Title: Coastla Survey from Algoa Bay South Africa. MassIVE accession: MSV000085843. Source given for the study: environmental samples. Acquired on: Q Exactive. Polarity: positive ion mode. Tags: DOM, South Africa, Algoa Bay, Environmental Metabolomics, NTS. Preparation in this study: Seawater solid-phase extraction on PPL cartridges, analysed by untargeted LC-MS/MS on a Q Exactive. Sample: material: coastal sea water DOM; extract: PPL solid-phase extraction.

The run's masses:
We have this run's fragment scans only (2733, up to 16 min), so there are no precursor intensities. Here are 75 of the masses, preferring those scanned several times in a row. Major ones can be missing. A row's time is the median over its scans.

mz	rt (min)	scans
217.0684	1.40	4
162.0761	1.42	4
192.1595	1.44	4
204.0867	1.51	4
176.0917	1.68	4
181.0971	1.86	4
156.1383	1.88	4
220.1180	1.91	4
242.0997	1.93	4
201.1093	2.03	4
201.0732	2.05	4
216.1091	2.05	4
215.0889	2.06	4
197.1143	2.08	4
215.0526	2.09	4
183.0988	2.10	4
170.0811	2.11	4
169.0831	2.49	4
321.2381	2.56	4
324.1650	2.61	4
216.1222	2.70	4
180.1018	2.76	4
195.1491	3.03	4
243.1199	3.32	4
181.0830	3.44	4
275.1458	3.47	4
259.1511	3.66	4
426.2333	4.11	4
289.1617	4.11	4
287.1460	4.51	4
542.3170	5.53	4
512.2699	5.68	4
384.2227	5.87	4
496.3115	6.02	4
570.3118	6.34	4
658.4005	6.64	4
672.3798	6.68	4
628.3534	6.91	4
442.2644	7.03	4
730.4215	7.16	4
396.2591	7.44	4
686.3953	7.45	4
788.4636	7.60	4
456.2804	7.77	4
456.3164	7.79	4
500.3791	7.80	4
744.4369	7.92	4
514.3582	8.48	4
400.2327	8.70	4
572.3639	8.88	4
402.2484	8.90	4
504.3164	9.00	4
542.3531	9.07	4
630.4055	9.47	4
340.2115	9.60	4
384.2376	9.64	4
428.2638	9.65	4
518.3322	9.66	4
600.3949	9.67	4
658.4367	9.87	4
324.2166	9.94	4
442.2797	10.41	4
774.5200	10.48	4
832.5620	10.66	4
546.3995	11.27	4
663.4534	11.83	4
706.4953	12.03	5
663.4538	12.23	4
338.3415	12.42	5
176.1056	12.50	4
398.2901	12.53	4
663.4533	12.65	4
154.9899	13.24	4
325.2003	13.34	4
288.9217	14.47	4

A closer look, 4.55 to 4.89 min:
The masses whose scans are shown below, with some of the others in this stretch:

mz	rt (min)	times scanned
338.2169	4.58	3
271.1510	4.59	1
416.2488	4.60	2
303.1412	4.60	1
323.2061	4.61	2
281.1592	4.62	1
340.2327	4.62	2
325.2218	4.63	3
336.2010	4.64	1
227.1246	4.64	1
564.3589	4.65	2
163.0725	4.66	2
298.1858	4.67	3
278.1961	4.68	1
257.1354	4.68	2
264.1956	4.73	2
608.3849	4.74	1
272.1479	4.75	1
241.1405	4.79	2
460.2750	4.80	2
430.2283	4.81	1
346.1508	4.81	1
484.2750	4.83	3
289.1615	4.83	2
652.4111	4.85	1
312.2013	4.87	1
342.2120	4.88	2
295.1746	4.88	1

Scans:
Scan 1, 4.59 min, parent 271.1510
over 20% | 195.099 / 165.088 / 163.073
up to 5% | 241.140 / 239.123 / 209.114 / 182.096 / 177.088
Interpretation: Tentative composition C10H19N6O3+. Another ion of the same compound would help confirm this.

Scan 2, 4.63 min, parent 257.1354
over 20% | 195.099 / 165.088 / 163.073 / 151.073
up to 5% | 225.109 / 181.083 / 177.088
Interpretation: Tentative composition C9H17N6O3+. Confidence 0.64.
Chance of each structure for C9H16N6O3 [M+H]+: 0.11 COCNc1nc(NCC=O)nc(NCOC)n1; 0.05 N-[4,6-bis(methoxymethylamino)-1,3,5-triazin-2-yl]acetamide, COCNc1nc(NCOC)nc(NC(C)=O)n1; 0.84 not listed
Peak formulas, by exact mass: 163.073 = C6H7N6+; 165.088 = C6H9N6+; 195.099 = C7H11N6O+; 225.109 = C8H13N6O2+

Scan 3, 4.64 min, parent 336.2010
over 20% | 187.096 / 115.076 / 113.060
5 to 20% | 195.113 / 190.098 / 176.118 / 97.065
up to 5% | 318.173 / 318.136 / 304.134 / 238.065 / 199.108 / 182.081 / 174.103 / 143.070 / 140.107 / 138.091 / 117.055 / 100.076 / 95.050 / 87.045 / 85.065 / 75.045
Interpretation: Ion C15H30NO7+, likely [M+NH4]+ of C15H26O7; structure open. Confidence 0.86.
Peak formulas, by exact mass: 85.065 = C5H9O+; 97.065 = C6H9O+; 113.060 = C6H9O2+; 115.076 = C6H11O2+; 187.096 = C9H15O4+

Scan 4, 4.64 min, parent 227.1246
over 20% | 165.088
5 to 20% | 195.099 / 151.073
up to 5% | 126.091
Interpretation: Mass differences fit CH4O to 195.099. Ranked ion formulas (unconfirmed): C10H20NaO4+, score 0.11.

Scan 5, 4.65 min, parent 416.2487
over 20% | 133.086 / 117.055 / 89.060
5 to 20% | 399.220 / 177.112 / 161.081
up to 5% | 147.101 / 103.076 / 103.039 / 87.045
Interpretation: [M+NH4]+ of C17H34O10; a weak lead is COC(=O)COCCOCCOCCOCCOCCOCCOCCO or something close to it. Confidence 0.52. Class: Carboxylic acids and derivatives.
Chance of each structure for C17H34O10 [M+NH4]+: 0.38 COC(=O)COCCOCCOCCOCCOCCOCCOCCO; 0.62 not listed
Peak formulas, by exact mass: 87.045 = C4H7O2+; 89.060 = C4H9O2+; 103.039 = C4H7O3+; 103.076 = C5H11O2+; 117.055 = C5H9O3+; 133.086 = C6H13O3+; 161.081 = C7H13O4+; 177.112 = C8H17O4+

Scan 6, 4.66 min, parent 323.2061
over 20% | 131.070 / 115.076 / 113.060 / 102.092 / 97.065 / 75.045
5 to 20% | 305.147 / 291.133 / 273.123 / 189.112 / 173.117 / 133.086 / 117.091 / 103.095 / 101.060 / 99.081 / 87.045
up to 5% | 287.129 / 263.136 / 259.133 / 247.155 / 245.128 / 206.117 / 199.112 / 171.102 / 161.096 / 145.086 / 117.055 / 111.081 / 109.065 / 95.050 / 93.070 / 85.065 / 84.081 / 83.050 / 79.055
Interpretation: Ion C15H31O7+, likely [M+H]+ of C15H30O7; structure open. Confidence 0.84.
Peak formulas, by exact mass: 75.045 = C3H7O2+; 83.050 = C5H7O+; 87.045 = C4H7O2+; 97.065 = C6H9O+; 99.081 = C6H11O+; 101.060 = C5H9O2+; 113.060 = C6H9O2+; 115.076 = C6H11O2+; 117.091 = C6H13O2+; 131.070 = C6H11O3+; 133.086 = C6H13O3+; 171.102 = C9H15O3+; 173.117 = C9H17O3+; 189.112 = C9H17O4+

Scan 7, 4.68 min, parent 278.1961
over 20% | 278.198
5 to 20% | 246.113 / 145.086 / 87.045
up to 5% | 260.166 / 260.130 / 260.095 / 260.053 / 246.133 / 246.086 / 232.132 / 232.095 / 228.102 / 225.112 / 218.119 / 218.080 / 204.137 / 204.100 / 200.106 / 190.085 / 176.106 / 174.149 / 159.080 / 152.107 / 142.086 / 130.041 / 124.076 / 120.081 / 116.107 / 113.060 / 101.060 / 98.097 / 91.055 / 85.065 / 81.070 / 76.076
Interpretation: Tentative composition C13H28NO5+. This spectrum alone may not be enough to confirm it.

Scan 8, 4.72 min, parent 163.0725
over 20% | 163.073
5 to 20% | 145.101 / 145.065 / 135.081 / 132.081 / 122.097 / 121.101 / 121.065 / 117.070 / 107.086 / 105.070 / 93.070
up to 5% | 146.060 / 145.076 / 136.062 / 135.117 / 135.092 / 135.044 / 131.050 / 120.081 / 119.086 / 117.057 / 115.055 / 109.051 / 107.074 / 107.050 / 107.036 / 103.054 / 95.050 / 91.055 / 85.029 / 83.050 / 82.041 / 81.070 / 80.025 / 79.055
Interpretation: Tentative composition C6H7N6+. Possibly formed in the source.

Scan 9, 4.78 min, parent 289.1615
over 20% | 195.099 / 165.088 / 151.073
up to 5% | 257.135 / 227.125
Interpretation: Ion formula C10H21N6O4+; adduct and structure open. Confidence 0.95. Class: Organooxygen compounds.
Peak formulas, by exact mass: 195.099 = C7H11N6O+; 227.125 = C8H15N6O2+

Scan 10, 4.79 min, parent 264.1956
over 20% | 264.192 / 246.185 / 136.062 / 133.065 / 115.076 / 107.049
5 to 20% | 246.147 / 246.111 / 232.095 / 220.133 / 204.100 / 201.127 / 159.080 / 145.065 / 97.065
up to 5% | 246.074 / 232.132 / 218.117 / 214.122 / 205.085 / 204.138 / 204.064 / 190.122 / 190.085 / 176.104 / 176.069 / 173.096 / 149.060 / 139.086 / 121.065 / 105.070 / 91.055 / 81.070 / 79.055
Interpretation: Mass differences fit H2O to 246.185. Ranked ion formulas (unconfirmed): C16H26NO2+, score 0.96. Top candidate: [M+H]+ of C16H25NO2. If C16H26NO2+: peaks explained: 246.185 C16H24NO+, 220.133 C13H18NO2+, 201.127 C14H17O+, 145.065 C10H9O+, 133.065 C9H9O+, 115.076 C6H11O2+, 107.049 C7H7O+, 97.065 C6H9O+. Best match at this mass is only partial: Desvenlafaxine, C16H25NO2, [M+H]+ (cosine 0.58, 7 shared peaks).

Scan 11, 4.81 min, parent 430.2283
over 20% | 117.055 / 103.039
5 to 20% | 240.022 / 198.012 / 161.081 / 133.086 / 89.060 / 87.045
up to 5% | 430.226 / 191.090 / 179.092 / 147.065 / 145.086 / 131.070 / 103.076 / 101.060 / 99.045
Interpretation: Likely COC(=O)COCCOCCOCCOCCOCCOCCOCC(=O)O (C17H32O11, [M+NH4]+). Confidence 0.72. Class: Carboxylic acids and derivatives.
Chance of each structure for C17H32O11 [M+NH4]+: 0.72 COC(=O)COCCOCCOCCOCCOCCOCCOCC(=O)O; 0.28 not listed
Peak formulas, by exact mass: 87.045 = C4H7O2+; 89.060 = C4H9O2+; 101.060 = C5H9O2+; 103.039 = C4H7O3+; 103.076 = C5H11O2+; 117.055 = C5H9O3+ from *CCOCC(=O)OC; 133.086 = C6H13O3+; 145.086 = C7H13O3+; 147.065 = C6H11O4+; 161.081 = C7H13O4+ from *CCOCCOCC(=O)OC; 430.226 = C17H36NO11+ (precursor)

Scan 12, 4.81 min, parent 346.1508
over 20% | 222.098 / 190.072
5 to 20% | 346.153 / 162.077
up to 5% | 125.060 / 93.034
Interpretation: Ranked ion formulas (unconfirmed): C16H20N5O4+, score 0.84; C16H28NO3S2+, score 0.12. Top candidate: [M+H]+ of C16H19N5O4. If C16H20N5O4+: fragment formulas: 222.098 C9H12N5O2+, 190.072 C8H8N5O+, 162.077 C7H8N5+, 93.034 C6H5O+.

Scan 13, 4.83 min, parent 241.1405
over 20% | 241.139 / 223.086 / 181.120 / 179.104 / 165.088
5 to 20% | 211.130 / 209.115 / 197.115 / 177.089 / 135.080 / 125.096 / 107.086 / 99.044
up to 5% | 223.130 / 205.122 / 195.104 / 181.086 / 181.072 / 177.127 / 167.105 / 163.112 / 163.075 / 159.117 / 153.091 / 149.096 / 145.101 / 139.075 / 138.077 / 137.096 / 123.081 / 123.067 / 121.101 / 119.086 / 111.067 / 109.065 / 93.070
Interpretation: Mass differences fit C2H4O2 to 181.120. Ranked ion formulas (unconfirmed): C11H22NaO4+, score 0.11. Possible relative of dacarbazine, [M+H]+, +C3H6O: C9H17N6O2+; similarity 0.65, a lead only.

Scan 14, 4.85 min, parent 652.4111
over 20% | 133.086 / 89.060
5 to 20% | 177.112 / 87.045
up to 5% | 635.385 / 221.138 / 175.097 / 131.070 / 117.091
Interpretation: Likely HO-PEG14-OH, OCCOCCOCCOCCOCCOCCOCCOCCOCCOCCOCCOCCOCCOCCO (C28H58O15, [M+NH4]+). Confidence 0.86.
Chance of each structure for C28H58O15 [M+NH4]+: 0.86 HO-PEG14-OH, OCCOCCOCCOCCOCCOCCOCCOCCOCCOCCOCCOCCOCCOCCO; 0.14 not listed
Peak formulas, by exact mass: 87.045 = C4H7O2+; 89.060 = C4H9O2+ from *CCOCCO; 131.070 = C6H11O3+; 133.086 = C6H13O3+ from *CCOCCOCCO; 177.112 = C8H17O4+ from *CCOCCOCCOCCO

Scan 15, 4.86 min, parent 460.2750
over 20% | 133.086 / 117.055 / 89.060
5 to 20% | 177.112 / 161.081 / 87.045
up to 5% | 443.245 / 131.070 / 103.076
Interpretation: Likely COC(=O)COCCOCCOCCOCCOCCOCCOCCOCCO (C19H38O11, [M+NH4]+). Confidence 0.74.
Chance of each structure for C19H38O11 [M+NH4]+: 0.74 COC(=O)COCCOCCOCCOCCOCCOCCOCCOCCO; 0.05 O=C(O)CCOCCOCCOCCOCCOCCOCCOCCOCCO; 0.21 not listed
Peak formulas, by exact mass: 87.045 = C4H7O2+; 89.060 = C4H9O2+ from *CCOCCO; 117.055 = C5H9O3+; 133.086 = C6H13O3+ from *CCOCCOCCO; 161.081 = C7H13O4+; 177.112 = C8H17O4+ from *CCOCCOCCOCCO

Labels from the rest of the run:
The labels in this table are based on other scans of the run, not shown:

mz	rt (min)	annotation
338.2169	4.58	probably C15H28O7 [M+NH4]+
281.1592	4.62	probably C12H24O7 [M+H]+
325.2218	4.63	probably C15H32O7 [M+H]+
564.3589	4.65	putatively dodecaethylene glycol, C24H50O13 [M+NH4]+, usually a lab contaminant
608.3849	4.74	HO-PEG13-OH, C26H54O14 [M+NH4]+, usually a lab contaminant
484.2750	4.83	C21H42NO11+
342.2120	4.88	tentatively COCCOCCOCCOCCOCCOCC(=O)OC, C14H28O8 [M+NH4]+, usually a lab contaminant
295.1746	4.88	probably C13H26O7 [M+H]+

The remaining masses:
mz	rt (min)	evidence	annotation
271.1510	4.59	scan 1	tentatively C10H19N6O3+
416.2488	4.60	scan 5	tentatively COC(=O)COCCOCCOCCOCCOCCOCCOCCO or an isomer, C17H34O10 [M+NH4]+, usually a lab contaminant
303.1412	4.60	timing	probably [M+Na]+ of the molecule that gives 281.1592 (C12H24O7)
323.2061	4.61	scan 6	probably C15H30O7 [M+H]+
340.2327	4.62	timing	probably [M+NH4]+ of the molecule that gives 323.2061 (C15H30O7)
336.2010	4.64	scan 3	probably C15H26O7 [M+NH4]+
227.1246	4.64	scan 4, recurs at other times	unassigned (perhaps background, or a peak's tail)
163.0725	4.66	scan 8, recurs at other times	tentatively C6H7N6+ (perhaps background, or a peak's tail)
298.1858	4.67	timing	probably [M+NH4]+ of the molecule that gives 281.1592 (C12H24O7)
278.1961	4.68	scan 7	tentatively C13H28NO5+
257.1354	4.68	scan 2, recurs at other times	tentatively C9H17N6O3+ (perhaps background, or a peak's tail)
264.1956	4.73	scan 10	unassigned
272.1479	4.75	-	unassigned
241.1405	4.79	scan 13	unassigned
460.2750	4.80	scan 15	likely COC(=O)COCCOCCOCCOCCOCCOCCOCCOCCO, C19H38O11 [M+NH4]+, usually a lab contaminant
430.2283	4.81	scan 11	likely COC(=O)COCCOCCOCCOCCOCCOCCOCC(=O)O, C17H32O11 [M+NH4]+, usually a lab contaminant
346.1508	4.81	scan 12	unassigned
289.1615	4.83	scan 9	C10H21N6O4+
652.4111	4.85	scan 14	likely HO-PEG14-OH, C28H58O15 [M+NH4]+, usually a lab contaminant
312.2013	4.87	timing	probably [M+NH4]+ of the molecule that gives 295.1746 (C13H26O7)

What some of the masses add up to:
- At 4.61 min, 2 masses probably come from one molecule, C15H30O7: 323.2061 [M+H]+ and 340.2327 [M+NH4]+.
- At 4.62 min, 3 masses probably come from one molecule, C12H24O7: 281.1592 [M+H]+, 303.1412 [M+Na]+ and 298.1858 [M+NH4]+.
- At 4.88 min, 2 masses probably come from one molecule, C13H26O7: 295.1746 [M+H]+ and 312.2013 [M+NH4]+.